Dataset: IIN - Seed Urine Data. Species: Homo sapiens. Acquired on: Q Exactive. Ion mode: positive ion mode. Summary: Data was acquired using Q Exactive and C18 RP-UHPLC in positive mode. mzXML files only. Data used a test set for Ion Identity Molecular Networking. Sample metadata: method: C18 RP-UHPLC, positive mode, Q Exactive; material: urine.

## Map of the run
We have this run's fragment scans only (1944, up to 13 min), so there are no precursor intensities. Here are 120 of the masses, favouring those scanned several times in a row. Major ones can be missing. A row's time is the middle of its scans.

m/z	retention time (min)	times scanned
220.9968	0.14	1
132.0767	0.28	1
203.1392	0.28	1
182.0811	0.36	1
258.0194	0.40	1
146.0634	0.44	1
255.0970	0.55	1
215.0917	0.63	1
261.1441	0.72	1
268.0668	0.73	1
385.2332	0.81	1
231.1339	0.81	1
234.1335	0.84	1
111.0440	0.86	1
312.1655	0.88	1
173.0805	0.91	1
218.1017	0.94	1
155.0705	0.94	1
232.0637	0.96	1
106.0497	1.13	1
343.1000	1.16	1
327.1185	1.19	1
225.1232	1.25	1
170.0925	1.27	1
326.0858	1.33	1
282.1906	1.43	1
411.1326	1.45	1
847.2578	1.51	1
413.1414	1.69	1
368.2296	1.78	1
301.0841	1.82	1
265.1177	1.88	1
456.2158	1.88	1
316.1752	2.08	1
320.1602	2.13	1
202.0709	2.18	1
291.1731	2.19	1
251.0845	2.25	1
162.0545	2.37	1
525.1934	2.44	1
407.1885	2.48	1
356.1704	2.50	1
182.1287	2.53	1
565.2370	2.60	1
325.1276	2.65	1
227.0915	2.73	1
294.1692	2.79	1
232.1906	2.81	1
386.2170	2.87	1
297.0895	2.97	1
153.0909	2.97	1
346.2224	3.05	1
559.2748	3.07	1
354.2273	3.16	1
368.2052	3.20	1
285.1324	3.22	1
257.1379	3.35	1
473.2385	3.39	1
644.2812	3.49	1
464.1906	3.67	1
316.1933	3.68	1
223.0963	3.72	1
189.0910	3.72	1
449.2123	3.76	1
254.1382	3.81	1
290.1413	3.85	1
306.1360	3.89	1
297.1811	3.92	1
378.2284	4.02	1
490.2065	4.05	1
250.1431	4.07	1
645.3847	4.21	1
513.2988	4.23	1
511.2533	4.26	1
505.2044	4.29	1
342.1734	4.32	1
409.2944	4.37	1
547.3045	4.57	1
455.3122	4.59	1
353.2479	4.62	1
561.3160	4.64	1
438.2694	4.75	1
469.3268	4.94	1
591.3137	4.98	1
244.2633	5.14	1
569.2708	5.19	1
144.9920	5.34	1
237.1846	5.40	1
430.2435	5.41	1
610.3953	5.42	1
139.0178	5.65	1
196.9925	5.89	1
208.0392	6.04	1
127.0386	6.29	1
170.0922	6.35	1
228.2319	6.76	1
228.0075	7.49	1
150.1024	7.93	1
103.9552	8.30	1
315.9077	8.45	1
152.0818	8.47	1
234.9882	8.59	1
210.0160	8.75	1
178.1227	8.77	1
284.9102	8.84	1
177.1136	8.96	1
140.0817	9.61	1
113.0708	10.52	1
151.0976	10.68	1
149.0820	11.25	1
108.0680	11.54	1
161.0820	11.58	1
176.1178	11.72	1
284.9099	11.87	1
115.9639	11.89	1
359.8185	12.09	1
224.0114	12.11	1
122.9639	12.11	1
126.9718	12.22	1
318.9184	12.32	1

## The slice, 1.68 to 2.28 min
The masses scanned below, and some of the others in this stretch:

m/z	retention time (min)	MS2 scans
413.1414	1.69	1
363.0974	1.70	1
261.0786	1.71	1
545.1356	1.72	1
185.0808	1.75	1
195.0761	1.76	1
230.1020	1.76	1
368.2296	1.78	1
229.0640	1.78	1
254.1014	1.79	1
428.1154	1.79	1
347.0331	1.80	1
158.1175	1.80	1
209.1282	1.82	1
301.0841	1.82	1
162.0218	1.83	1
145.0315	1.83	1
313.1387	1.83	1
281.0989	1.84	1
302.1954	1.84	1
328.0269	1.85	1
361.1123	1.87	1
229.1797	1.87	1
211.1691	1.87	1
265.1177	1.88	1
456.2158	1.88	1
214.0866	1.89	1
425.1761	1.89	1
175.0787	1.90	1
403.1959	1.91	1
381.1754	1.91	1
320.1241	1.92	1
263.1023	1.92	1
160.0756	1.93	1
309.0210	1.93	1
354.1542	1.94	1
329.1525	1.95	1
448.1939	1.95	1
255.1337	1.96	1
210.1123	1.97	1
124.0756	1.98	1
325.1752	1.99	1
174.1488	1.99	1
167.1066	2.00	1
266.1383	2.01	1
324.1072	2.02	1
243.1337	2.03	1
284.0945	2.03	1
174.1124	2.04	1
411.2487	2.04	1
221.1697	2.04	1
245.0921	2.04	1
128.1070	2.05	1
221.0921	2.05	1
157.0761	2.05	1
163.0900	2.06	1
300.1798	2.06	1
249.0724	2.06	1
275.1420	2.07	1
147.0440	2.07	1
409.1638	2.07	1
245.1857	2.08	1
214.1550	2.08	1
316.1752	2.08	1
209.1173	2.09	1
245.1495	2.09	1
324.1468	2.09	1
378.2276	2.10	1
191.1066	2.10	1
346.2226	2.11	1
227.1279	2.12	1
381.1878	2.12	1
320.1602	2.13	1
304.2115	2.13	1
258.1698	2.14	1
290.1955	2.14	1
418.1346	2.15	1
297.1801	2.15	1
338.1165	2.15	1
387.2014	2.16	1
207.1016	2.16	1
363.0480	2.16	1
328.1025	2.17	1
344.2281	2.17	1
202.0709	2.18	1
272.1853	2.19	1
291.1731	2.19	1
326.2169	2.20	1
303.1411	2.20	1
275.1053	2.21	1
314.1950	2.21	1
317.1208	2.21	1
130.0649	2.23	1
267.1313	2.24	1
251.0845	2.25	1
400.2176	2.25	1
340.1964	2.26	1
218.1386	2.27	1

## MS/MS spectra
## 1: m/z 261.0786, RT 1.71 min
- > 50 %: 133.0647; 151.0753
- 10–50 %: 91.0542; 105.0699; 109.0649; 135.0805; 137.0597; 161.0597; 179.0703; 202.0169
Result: Tentative formulas, best first: C11H17O5S+, score 0.25; C13H14N2O2P+, score 0.09. By mass alone: 135.0805 C9H11O+, 109.0649 C7H9O+, 105.0699 C8H9+, 91.0542 C7H7+. Possible markers: 91.0542 (benzyl or tropylium).

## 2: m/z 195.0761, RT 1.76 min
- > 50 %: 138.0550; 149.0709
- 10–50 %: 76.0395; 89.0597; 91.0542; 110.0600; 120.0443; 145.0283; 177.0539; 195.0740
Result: [M+H]+ of C9H10N2O3; a weak lead is 2-pyridylacetylglycine, O=C(O)CNC(=O)Cc1ccccn1 or something close to it.
Peaks: 76.0395 C2H6NO2+ (loss of C7H5NO); 91.0542 C7H7+ (loss of C2H4N2O3); 110.0600 C6H8NO+ (loss of C3H3NO2); 120.0443 C7H6NO+ (loss of C2H5NO2); 138.0550 C7H8NO2+ (loss of C2H3NO); 149.0709 C8H9N2O+ (loss of CH2O2)
Chance of each structure for C9H10N2O3 [M+H]+: 2-pyridylacetylglycine, O=C(O)CNC(=O)Cc1ccccn1 (0.41); not listed (0.59)

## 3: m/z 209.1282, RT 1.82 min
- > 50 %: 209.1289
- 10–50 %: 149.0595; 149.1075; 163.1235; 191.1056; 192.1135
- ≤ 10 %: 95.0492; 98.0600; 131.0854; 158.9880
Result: Tentative composition C11H17N2O2+.
Peaks: 95.0492 C6H7O+ (loss of C5H10N2O); 98.0600 C5H8NO+ (loss of C6H9NO); 131.0854 C10H11+ (loss of CH6N2O2); 149.0595 C9H9O2+ (loss of C2H8N2); 149.1075 C9H13N2+ (loss of C2H4O2); 163.1235 C10H15N2+ (loss of CH2O2); 209.1289 precursor

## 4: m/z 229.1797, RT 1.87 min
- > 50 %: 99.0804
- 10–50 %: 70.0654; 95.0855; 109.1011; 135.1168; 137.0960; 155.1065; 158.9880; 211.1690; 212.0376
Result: Precursor loses H2O to 211.1690. By mass alone: 109.1011 C8H13+, 99.0804 C6H11O+, 95.0855 C7H11+.

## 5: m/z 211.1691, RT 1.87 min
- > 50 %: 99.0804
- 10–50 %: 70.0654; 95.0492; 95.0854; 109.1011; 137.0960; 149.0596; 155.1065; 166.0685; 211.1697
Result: Precursor loses C4H8 to 155.1065. By mass alone: 137.0960 C9H13O+, 109.1011 C8H13+, 99.0804 C6H11O+, 95.0854 C7H11+, 95.0492 C6H7O+.

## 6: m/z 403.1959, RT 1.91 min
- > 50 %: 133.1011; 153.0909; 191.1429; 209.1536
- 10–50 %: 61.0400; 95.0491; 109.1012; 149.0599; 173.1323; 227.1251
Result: C19H31O9+; most likely C19H30O9 as [M+H]+. No structure assigned.
Peaks: 95.0491 C6H7O+; 109.1012 C8H13+; 133.1011 C10H13+; 149.0599 C9H9O2+; 153.0909 C9H13O2+; 173.1323 C13H17+; 191.1429 C13H19O+; 209.1536 C13H21O2+ (loss of C6H10O7)

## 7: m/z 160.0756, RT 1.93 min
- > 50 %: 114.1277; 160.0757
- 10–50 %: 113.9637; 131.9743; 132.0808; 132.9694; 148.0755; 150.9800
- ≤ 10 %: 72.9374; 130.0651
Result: Tentative composition C10H10NO+. Some main peaks are unassigned, so the spectrum may be mixed.

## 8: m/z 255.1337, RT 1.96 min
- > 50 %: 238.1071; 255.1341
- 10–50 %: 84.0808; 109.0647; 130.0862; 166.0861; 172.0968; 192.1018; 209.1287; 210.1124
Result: C12H19N2O4+; most likely C12H18N2O4 as [M+H]+. No structure assigned. Class: Carboxylic acids and derivatives.
Peaks: 84.0808 C5H10N+ (loss of C7H9NO4); 109.0647 C7H9O+ (loss of C5H10N2O3); 130.0862 C6H12NO2+ (loss of C6H7NO2); 166.0861 C9H12NO2+ (loss of C3H7NO2); 172.0968 C8H14NO3+ (loss of C4H5NO); 192.1018 C11H14NO2+ (loss of CH5NO2); 209.1287 C11H17N2O2+ (loss of CH2O2); 210.1124 C11H16NO3+ (loss of CH3NO); 238.1071 C12H16NO4+ (loss of NH3); 255.1341 precursor

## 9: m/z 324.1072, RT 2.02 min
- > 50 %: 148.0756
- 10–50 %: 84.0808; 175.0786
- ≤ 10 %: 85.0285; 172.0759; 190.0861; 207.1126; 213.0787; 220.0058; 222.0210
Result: C15H18NO7+; most likely C15H17NO7 as [M+H]+. No structure assigned.
Peaks: 84.0808 C5H10N+; 85.0285 C4H5O2+; 148.0756 C9H10NO+ (loss of C6H8O6); 172.0759 C11H10NO+ (loss of C4H8O6); 190.0861 C11H12NO2+ (loss of C4H6O5)

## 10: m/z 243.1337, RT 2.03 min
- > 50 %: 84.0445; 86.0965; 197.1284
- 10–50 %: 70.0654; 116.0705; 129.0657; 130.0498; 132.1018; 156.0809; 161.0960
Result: C11H19N2O4+; most likely C11H18N2O4 as [M+H]+. No structure assigned.
Peaks: 70.0654 C4H8N+ (loss of C7H11NO4); 84.0445 C4H6NO+ (loss of C7H13NO3); 86.0965 C5H12N+ (loss of C6H7NO4); 116.0705 C5H10NO2+ (loss of C6H9NO2); 129.0657 C5H9N2O2+ (loss of C6H10O2); 130.0498 C5H8NO3+ (loss of C6H11NO); 132.1018 C6H14NO2+ (loss of C5H5NO2); 197.1284 C10H17N2O2+ (loss of CH2O2)

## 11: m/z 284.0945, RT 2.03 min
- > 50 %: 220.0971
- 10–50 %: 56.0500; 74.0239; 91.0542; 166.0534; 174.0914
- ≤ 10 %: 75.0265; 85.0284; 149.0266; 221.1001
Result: C13H18NO4S+; most likely C13H17NO4S as [M+H]+. No structure assigned.
Peaks: 56.0500 C3H6N+; 74.0239 C2H4NO2+; 75.0265 C3H7S+; 85.0284 C4H5O2+ (loss of C9H13NO2S); 91.0542 C7H7+ (loss of C6H11NO4S); 149.0266 C5H9O3S+ (loss of C8H9NO); 166.0534 C5H12NO3S+ (loss of C8H6O); 174.0914 C11H12NO+ (loss of C2H6O3S); 220.0971 C12H14NO3+ (loss of CH4OS)
Chance of each structure for C13H17NO4S [M+H]+: 4-methylsulfinyl-2-[(2-phenylacetyl)amino]butanoic acid, CS(=O)CCC(NC(=O)Cc1ccccc1)C(=O)O (in silico) (0.22); not listed (0.78)

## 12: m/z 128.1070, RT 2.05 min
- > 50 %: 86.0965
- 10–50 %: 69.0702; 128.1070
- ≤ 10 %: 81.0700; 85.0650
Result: Composition C7H14NO+; not identified further.
Peaks: 69.0702 C5H9+ (loss of C2H5NO); 81.0700 C6H9+ (loss of CH5NO); 85.0650 C5H9O+ (loss of C2H5N); 86.0965 C5H12N+ (loss of C2H2O); 128.1070 precursor
Chance of each structure: 3-Amino-5-methylhexanoic acid, CC(C)CC(N)CC(=O)O as [M+H-H2O]+ (0.24); 4-butylazetidin-2-one, CCCCC1CC(=O)N1 as [M+H]+ (0.05); 3-Amino-4-methylhexanoic acid, CCC(C)C(N)CC(=O)O as [M+H-H2O]+ (0.04); 4-(2-methylpropyl)azetidin-2-one, CC(C)CC1CC(=O)N1 as [M+H]+ (0.03); not listed (0.64)

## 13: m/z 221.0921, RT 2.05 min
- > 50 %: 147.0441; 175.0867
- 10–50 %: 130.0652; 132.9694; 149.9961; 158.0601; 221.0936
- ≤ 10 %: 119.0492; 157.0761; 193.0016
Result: Tentative composition C11H13N2O3+.
Peaks: 119.0492 C8H7O+ (loss of C3H6N2O2); 130.0652 C9H8N+ (loss of C2H5NO3); 147.0441 C9H7O2+ (loss of C2H6N2O); 157.0761 C10H9N2+ (loss of CH2O2 + H2O); 158.0601 C10H8NO+ (loss of CH5NO2); 175.0867 C10H11N2O+ (loss of CH2O2); 221.0936 precursor

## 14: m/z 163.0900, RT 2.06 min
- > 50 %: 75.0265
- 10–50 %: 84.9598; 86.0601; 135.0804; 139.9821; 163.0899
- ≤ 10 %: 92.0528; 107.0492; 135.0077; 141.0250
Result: Tentative formulas, best first: C6H15N2OS+, score 0.33. By mass alone: 86.0601 C4H8NO+.

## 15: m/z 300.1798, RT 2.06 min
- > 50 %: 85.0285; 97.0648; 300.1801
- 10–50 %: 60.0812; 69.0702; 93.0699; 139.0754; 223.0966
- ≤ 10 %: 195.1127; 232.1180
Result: Fragments are those of a acylcarnitine. Mass fits CAR 8:2;O, C15H25NO5, as [M+H]+. Only the carbons, unsaturation and extra oxygens of the chain are known.
Peaks: 60.0812 C3H10N+; 69.0702 C5H9+; 85.0285 C4H5O2+; 93.0699 C7H9+; 97.0648 C6H9O+; 139.0754 C8H11O2+ (loss of C7H15NO3); 223.0966 C12H15O4+; 232.1180 C10H18NO5+ (loss of C5H8); 300.1801 precursor

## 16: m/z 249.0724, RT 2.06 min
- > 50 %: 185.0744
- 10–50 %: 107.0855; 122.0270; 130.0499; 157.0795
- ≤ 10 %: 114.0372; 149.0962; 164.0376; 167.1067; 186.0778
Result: C9H17N2O2S2+; most likely C9H16N2O2S2 as [M+H]+. No structure assigned.
Peaks: 107.0855 C8H11+ (loss of CH6N2O2S2); 114.0372 C5H8NS+ (loss of C4H9NO2S); 122.0270 C3H8NO2S+ (loss of C6H9NS); 157.0795 C7H13N2S+ (loss of C2H4O2S); 185.0744 C8H13N2OS+ (loss of CH4OS)

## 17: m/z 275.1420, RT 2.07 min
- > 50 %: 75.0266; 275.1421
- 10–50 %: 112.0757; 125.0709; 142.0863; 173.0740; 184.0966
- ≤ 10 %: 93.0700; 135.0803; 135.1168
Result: Composition C12H23N2O3S+; not identified further.
Peaks: 75.0266 C3H7S+; 93.0700 C7H9+ (loss of C5H14N2O3S); 112.0757 C6H10NO+ (loss of C6H13NO2S); 125.0709 C6H9N2O+ (loss of C6H14O2S); 135.0803 C9H11O+; 135.1168 C10H15+ (loss of C2H8N2O3S); 142.0863 C7H12NO2+ (loss of C5H11NOS); 173.0740 C7H13N2OS+ (loss of C5H10O2); 184.0966 C9H14NO3+ (loss of C3H9NS); 275.1421 precursor

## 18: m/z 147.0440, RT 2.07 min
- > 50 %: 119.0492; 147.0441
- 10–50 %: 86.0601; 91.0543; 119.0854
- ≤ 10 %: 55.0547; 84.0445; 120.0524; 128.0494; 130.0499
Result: Composition C9H7O2+; not identified further. Possibly formed in the source.
Peaks: 91.0543 C7H7+ (loss of C2O2); 119.0492 C8H7O+ (loss of CO); 147.0441 precursor

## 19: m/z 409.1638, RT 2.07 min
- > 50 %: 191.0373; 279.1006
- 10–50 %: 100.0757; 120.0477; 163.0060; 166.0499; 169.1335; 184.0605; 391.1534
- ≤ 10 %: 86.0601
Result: C16H29N2O8S+; most likely C16H28N2O8S as [M+H]+. No structure assigned.
Peaks: 86.0601 C4H8NO+; 100.0757 C5H10NO+; 120.0477 C4H10NOS+; 163.0060 C5H7O4S+; 166.0499 C8H8NO3+; 169.1335 C9H17N2O+; 184.0605 C8H10NO4+; 191.0373 C7H11O4S+; 279.1006 C10H19N2O5S+ (loss of C6H10O3); 391.1534 C16H27N2O7S+ (loss of H2O)

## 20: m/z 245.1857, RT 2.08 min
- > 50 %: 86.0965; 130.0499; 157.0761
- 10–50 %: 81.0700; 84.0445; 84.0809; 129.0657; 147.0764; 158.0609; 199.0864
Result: C12H25N2O3+; most likely C12H24N2O3 as [M+H]+. No structure assigned.
Peaks: 81.0700 C6H9+ (loss of C6H16N2O3); 84.0445 C4H6NO+ (loss of C8H19NO2); 84.0809 C5H10N+ (loss of C7H15NO3); 86.0965 C5H12N+ (loss of C7H13NO3); 129.0657 C5H9N2O2+ (loss of C7H16O); 130.0499 C5H8NO3+ (loss of C7H17N); 147.0764 C5H11N2O3+ (loss of C7H14)

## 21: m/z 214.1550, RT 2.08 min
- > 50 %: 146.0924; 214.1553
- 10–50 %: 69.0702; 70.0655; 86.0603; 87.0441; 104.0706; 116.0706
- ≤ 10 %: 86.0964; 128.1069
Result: C10H20N3O2+; most likely C10H19N3O2 as [M+H]+. No structure assigned.
Peaks: 69.0702 C5H9+ (loss of C5H11N3O2); 70.0655 C4H8N+ (loss of C6H12N2O2); 86.0603 C4H8NO+ (loss of C6H12N2O); 86.0964 C5H12N+ (loss of C5H8N2O2); 87.0441 C4H7O2+ (loss of C6H13N3); 104.0706 C4H10NO2+ (loss of C6H10N2); 116.0706 C5H10NO2+ (loss of C5H10N2); 128.1069 C7H14NO+ (loss of C3H6N2O); 146.0924 C5H12N3O2+ (loss of C5H8); 214.1553 precursor
Chance of each structure for C10H19N3O2 [M+H]+: N-(3-carboxypropyl)-N-(3-methyl-2-butenyl) guanidine, CC(C)=CCN(CCCC(=O)O)C(=N)N (0.08); CC(C)=CCNC(N)=NCCCC(=O)O (0.06); CC(C)=CCOC(=O)CCCN=C(N)N (in silico) (0.03); not listed (0.83)

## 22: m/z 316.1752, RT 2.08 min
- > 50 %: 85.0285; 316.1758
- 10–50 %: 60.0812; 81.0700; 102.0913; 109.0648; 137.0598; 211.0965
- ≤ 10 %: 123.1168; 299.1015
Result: acylcarnitine; CAR 8:2;O2; C15H25NO6; [M+H]+.
Peaks: 60.0812 C3H10N+; 81.0700 C6H9+; 85.0285 C4H5O2+; 102.0913 C5H12NO+; 109.0648 C7H9O+; 123.1168 C9H15+ (loss of C6H11NO6); 137.0598 C8H9O2+ (loss of C7H17NO4); 211.0965 C11H15O4+ (loss of C4H11NO2); 316.1758 precursor

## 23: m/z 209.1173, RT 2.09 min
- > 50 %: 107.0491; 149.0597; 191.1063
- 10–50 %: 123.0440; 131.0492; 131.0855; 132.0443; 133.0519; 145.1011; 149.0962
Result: Composition C12H17O3+; not identified further.
Peaks: 107.0491 C7H7O+ (loss of C5H10O2); 123.0440 C7H7O2+ (loss of C5H10O); 131.0492 C9H7O+; 131.0855 C10H11+ (loss of C2H6O3); 145.1011 C11H13+ (loss of CH2O2 + H2O); 149.0597 C9H9O2+ (loss of C3H8O); 149.0962 C10H13O+ (loss of C2H4O2); 191.1063 C12H15O2+ (loss of H2O)

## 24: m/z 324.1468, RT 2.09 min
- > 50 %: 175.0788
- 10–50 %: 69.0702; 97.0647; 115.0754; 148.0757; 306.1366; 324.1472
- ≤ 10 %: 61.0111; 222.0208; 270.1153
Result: Best formula C13H25NO6S as [M+H]+; not identified further.
Peaks: 61.0111 C2H5S+; 69.0702 C5H9+; 97.0647 C6H9O+; 115.0754 C6H11O2+; 148.0757 C9H10NO+; 175.0788 C8H15O2S+ (loss of C5H11NO4); 270.1153 C13H20NO3S+ (loss of 3 H2O); 306.1366 C13H24NO5S+ (loss of H2O); 324.1472 precursor

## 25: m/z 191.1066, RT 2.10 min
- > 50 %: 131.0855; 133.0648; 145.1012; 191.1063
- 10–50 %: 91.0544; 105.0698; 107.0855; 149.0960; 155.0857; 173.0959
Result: Composition C12H15O2+; not identified further.
Peaks: 91.0544 C7H7+ (loss of C5H8O2); 105.0698 C8H9+ (loss of C4H6O2); 107.0855 C8H11+ (loss of C4H4O2); 131.0855 C10H11+ (loss of C2H4O2); 133.0648 C9H9O+ (loss of C3H6O); 145.1012 C11H13+ (loss of CH2O2); 149.0960 C10H13O+ (loss of C2H2O); 155.0857 C12H11+ (loss of 2 H2O); 173.0959 C12H13O+ (loss of H2O); 191.1063 precursor

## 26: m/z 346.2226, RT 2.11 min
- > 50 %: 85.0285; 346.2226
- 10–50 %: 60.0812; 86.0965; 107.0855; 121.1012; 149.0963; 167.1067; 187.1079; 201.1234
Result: [M+H]+ of CAR 10:1;O2, C17H31NO6 (rule-based lipid annotation).
Peaks: 60.0812 C3H10N+; 85.0285 C4H5O2+; 86.0965 C5H12N+; 107.0855 C8H11+; 121.1012 C9H13+; 149.0963 C10H13O+; 167.1067 C10H15O2+ (loss of C7H17NO4); 346.2226 precursor

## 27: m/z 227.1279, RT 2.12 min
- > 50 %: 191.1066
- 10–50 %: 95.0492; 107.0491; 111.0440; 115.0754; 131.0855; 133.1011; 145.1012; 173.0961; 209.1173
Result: Composition C12H19O4+; not identified further.
Peaks: 95.0492 C6H7O+ (loss of C6H12O3); 107.0491 C7H7O+ (loss of C5H12O3); 111.0440 C6H7O2+ (loss of C6H12O2); 115.0754 C6H11O2+ (loss of C6H8O2); 131.0855 C10H11+; 133.1011 C10H13+ (loss of C2H6O4); 145.1012 C11H13+; 173.0961 C12H13O+ (loss of 3 H2O); 191.1066 C12H15O2+ (loss of 2 H2O); 209.1173 C12H17O3+ (loss of H2O)

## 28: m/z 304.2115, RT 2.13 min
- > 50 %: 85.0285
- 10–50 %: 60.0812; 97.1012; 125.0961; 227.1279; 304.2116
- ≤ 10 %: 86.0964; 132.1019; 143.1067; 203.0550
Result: Fragments are those of a acylcarnitine. Mass fits CAR 8:0;O, C15H29NO5, as [M+H]+.
Peaks: 60.0812 C3H10N+; 85.0285 C4H5O2+; 86.0964 C5H12N+; 97.1012 C7H13+; 125.0961 C8H13O+ (loss of C7H17NO4); 132.1019 C6H14NO2+ (loss of C9H16O3); 143.1067 C8H15O2+ (loss of C7H15NO3); 227.1279 C12H19O4+; 304.2116 precursor

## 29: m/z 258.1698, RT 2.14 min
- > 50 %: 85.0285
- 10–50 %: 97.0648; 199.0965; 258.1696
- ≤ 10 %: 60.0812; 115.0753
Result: Fragments are those of a acylcarnitine. Mass fits CAR 6:1, C13H23NO4, as [M+H]+.
Peaks: 60.0812 C3H10N+ (loss of C10H14O4); 85.0285 C4H5O2+ (loss of C9H19NO2); 97.0648 C6H9O+ (loss of C7H15NO3); 115.0753 C6H11O2+ (loss of C7H13NO2); 199.0965 C10H15O4+ (loss of C3H9N); 258.1696 precursor

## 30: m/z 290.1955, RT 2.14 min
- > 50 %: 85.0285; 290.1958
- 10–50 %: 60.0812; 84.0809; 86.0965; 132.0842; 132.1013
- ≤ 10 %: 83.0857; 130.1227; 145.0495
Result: Fragments are those of a acylcarnitine. Mass fits CAR 7:0;O, C14H27NO5, as [M+H]+.
Peaks: 60.0812 C3H10N+; 83.0857 C6H11+; 84.0809 C5H10N+; 85.0285 C4H5O2+; 86.0965 C5H12N+; 130.1227 C7H16NO+ (loss of C7H12O4); 132.1013 C6H14NO2+ (loss of C8H14O3); 145.0495 C6H9O4+ (loss of C8H19NO); 290.1958 precursor

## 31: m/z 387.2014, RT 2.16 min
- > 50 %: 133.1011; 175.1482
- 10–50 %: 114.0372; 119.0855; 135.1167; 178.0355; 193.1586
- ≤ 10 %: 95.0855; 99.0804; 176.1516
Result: C19H31O8+; most likely C19H30O8 as [M+H]+. No structure assigned.
Peaks: 95.0855 C7H11+; 99.0804 C6H11O+; 119.0855 C9H11+; 133.1011 C10H13+; 135.1167 C10H15+; 175.1482 C13H19+; 193.1586 C13H21O+ (loss of C6H10O7)

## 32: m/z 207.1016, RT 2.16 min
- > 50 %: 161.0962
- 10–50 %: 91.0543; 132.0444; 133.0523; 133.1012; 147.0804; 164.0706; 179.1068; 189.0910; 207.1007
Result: C12H15O3+; most likely C12H14O3 as [M+H]+. No structure assigned.
Peaks: 91.0543 C7H7+ (loss of C5H8O3); 133.1012 C10H13+ (loss of C2H2O3); 147.0804 C10H11O+ (loss of C2H4O2); 161.0962 C11H13O+ (loss of CH2O2); 179.1068 C11H15O2+ (loss of CO); 189.0910 C12H13O2+ (loss of H2O); 207.1007 precursor

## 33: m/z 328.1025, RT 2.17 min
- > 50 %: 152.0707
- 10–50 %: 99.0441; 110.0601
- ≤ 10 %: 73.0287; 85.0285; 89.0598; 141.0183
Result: Neutral formula C14H17NO8 ([M+H]+); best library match Acetaminophen glucuronide, SMILES CC(=O)Nc1ccc(OC2OC(C(=O)O)C(O)C(O)C2O)cc1. A positional isomer or stereoisomer could give the same spectrum.
Peaks: 73.0287 C3H5O2+; 85.0285 C4H5O2+; 110.0601 C6H8NO+; 141.0183 C6H5O4+ (loss of C8H13NO4); 152.0707 C8H10NO2+ (loss of C6H8O6)

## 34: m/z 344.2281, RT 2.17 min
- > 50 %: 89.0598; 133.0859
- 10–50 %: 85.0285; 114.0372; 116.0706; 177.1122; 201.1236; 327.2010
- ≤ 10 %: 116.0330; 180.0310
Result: Composition C14H34NO8+; not identified further.
Peaks: 85.0285 C4H5O2+; 89.0598 C4H9O2+; 133.0859 C6H13O3+; 177.1122 C8H17O4+; 327.2010 C14H31O8+ (loss of NH3)

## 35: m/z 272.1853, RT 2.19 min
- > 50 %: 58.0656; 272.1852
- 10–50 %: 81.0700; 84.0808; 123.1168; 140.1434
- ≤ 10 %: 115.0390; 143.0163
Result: C14H26NO4+; most likely C14H25NO4 as [M+H]+. No structure assigned.
Peaks: 58.0656 C3H8N+; 81.0700 C6H9+ (loss of C8H17NO4); 84.0808 C5H10N+ (loss of C9H16O4); 115.0390 C5H7O3+ (loss of C9H19NO); 123.1168 C9H15+ (loss of C5H11NO4); 140.1434 C9H18N+ (loss of C5H8O4); 272.1852 precursor
Chance of each structure for C14H25NO4 [M+H]+: COC(=O)CCC(=O)OC1CC(C)(C)NC(C)(C)C1 (0.25); CC1(C)CC(OC(=O)CCCC(=O)O)CC(C)(C)N1 (0.23); CC(CC(=O)OC1CC(C)(C)NC(C)(C)C1)C(=O)O (0.04); not listed (0.48)

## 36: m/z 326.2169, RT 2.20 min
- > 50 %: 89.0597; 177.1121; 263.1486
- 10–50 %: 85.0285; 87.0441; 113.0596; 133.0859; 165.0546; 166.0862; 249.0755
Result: Composition C14H32NO7+; not identified further. Another ion of the same compound would help confirm this.
Peaks: 85.0285 C4H5O2+; 87.0441 C4H7O2+; 89.0597 C4H9O2+; 113.0596 C6H9O2+; 133.0859 C6H13O3+ (loss of C8H19NO4); 165.0546 C9H9O3+; 166.0862 C9H12NO2+; 177.1121 C8H17O4+ (loss of C6H15NO3); 263.1486 C12H23O6+

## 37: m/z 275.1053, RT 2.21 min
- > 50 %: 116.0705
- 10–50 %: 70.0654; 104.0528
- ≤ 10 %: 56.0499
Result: C11H19N2O4S+; most likely C11H18N2O4S as [M+H]+. No structure assigned.
Peaks: 56.0499 C3H6N+; 70.0654 C4H8N+; 104.0528 C4H10NS+ (loss of C7H9NO4); 116.0705 C5H10NO2+ (loss of C6H9NO2S)
Chance of each structure for C11H18N2O4S [M+H]+: CSCCC(NC=O)C(=O)N1CCCC1C(=O)O (in silico) (0.23); not listed (0.77)

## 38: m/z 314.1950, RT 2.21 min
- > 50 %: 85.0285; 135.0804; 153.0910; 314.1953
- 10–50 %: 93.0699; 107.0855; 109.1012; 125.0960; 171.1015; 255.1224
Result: acylcarnitine; CAR 9:2;O; C16H27NO5; [M+H]+.
Peaks: 85.0285 C4H5O2+; 93.0699 C7H9+; 107.0855 C8H11+; 109.1012 C8H13+; 125.0960 C8H13O+ (loss of C8H15NO4); 135.0804 C9H11O+ (loss of C7H17NO4); 153.0910 C9H13O2+ (loss of C7H15NO3); 171.1015 C9H15O3+ (loss of C7H13NO2); 255.1224 C13H19O5+ (loss of C3H9N); 314.1953 precursor

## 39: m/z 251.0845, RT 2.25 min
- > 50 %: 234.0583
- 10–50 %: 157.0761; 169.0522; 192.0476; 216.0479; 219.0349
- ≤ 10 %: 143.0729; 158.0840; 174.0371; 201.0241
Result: C12H15N2O2S+; most likely C12H14N2O2S as [M+H]+. No structure assigned.
Peaks: 157.0761 C10H9N2+ (loss of C2H6O2S); 169.0522 C11H7NO+•; 174.0371 C10H8NS+ (loss of C2H7NO2); 192.0476 C10H10NOS+ (loss of C2H5NO); 216.0479 C12H10NOS+ (loss of H2O + NH3); 219.0349 C11H9NO2S+•; 234.0583 C12H12NO2S+ (loss of NH3)
Chance of each structure for C12H14N2O2S [M+H]+: CSc1[nH]c2ccccc2c1CC(N)C(=O)O (in silico) (0.18); not listed (0.82)

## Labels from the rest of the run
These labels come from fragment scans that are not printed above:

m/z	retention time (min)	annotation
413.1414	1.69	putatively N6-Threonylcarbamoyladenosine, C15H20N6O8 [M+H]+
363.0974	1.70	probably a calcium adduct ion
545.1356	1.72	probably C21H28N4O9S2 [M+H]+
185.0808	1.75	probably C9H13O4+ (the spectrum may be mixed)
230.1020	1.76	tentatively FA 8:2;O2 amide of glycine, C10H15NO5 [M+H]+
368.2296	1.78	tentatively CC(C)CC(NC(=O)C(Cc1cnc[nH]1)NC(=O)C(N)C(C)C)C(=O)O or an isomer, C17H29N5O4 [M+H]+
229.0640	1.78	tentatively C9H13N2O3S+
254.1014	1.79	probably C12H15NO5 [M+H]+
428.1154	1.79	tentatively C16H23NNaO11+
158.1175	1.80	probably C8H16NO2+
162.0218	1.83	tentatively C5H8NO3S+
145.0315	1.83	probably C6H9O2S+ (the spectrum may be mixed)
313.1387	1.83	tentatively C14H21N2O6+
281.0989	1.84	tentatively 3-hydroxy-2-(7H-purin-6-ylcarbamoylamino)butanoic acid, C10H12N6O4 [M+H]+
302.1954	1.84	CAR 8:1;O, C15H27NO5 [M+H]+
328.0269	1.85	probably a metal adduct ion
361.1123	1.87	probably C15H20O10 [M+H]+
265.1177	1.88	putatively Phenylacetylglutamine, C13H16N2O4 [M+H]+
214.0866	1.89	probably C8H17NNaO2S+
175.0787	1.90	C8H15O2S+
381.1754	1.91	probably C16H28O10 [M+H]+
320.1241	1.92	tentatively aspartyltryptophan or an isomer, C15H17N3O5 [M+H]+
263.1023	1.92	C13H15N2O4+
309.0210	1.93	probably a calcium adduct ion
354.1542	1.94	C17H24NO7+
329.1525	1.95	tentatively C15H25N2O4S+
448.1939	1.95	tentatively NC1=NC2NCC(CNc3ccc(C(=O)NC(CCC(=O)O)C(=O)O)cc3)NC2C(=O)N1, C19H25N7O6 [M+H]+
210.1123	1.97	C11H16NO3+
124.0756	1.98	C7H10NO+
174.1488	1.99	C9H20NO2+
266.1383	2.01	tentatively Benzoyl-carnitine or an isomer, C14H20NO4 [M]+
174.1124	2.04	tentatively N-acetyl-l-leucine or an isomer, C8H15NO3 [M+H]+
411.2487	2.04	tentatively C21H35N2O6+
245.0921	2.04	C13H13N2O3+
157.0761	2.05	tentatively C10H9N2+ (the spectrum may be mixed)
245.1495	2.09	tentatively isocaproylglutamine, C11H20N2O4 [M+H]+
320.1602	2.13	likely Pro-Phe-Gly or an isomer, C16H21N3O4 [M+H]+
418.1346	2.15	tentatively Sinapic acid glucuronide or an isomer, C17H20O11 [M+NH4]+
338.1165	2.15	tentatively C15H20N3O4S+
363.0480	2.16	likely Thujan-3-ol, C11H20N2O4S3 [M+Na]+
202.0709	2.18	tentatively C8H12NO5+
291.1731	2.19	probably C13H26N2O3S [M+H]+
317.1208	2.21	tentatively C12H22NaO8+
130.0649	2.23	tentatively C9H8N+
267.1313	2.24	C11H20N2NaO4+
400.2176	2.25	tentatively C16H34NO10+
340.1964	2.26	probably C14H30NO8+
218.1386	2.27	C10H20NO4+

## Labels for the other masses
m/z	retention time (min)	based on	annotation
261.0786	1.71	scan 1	unlabelled
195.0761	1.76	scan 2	tentatively 2-pyridylacetylglycine or an isomer, C9H10N2O3 [M+H]+
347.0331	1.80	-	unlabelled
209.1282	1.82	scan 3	tentatively C11H17N2O2+
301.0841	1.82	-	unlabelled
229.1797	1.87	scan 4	unlabelled
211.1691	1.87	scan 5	unlabelled
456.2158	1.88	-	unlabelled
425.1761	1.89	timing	probably [M+Na]+ of the molecule that gives 403.1959 (C19H30O9)
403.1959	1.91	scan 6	probably C19H30O9 [M+H]+
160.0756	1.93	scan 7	tentatively C10H10NO+ (the spectrum may be mixed)
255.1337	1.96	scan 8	probably C12H18N2O4 [M+H]+
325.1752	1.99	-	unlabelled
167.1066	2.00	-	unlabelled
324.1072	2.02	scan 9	probably C15H17NO7 [M+H]+
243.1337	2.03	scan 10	probably C11H18N2O4 [M+H]+
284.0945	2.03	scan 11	probably C13H17NO4S [M+H]+
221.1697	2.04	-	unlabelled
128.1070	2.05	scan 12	C7H14NO+
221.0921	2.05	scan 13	tentatively C11H13N2O3+
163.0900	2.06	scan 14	unlabelled
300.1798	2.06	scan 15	CAR 8:2;O, C15H25NO5 [M+H]+
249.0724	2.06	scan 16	probably C9H16N2O2S2 [M+H]+
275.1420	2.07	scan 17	C12H23N2O3S+
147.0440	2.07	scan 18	C9H7O2+
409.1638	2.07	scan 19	probably C16H28N2O8S [M+H]+
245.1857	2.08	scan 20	probably C12H24N2O3 [M+H]+
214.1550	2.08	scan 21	probably C10H19N3O2 [M+H]+
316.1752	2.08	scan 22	CAR 8:2;O2, C15H25NO6 [M+H]+
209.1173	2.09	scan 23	C12H17O3+
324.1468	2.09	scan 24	probably C13H25NO6S [M+H]+
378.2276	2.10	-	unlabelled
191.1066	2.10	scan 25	C12H15O2+
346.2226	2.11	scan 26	CAR 10:1;O2, C17H31NO6 [M+H]+
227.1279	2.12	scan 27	C12H19O4+
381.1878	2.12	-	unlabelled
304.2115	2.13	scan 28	CAR 8:0;O, C15H29NO5 [M+H]+
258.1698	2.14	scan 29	CAR 6:1, C13H23NO4 [M+H]+
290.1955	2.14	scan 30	CAR 7:0;O, C14H27NO5 [M+H]+
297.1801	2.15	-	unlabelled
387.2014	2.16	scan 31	probably C19H30O8 [M+H]+
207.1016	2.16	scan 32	probably C12H14O3 [M+H]+
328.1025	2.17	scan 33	putatively Acetaminophen glucuronide or an isomer, C14H17NO8 [M+H]+
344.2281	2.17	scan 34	C14H34NO8+
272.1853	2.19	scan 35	probably C14H25NO4 [M+H]+
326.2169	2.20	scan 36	probably C14H32NO7+
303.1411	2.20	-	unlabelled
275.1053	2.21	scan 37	probably C11H18N2O4S [M+H]+
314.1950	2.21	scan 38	CAR 9:2;O, C16H27NO5 [M+H]+
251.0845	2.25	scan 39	probably C12H14N2O2S [M+H]+

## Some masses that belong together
- At 1.91 min, 2 masses probably come from one molecule, C19H30O9: 403.1959 [M+H]+ and 425.1761 [M+Na]+.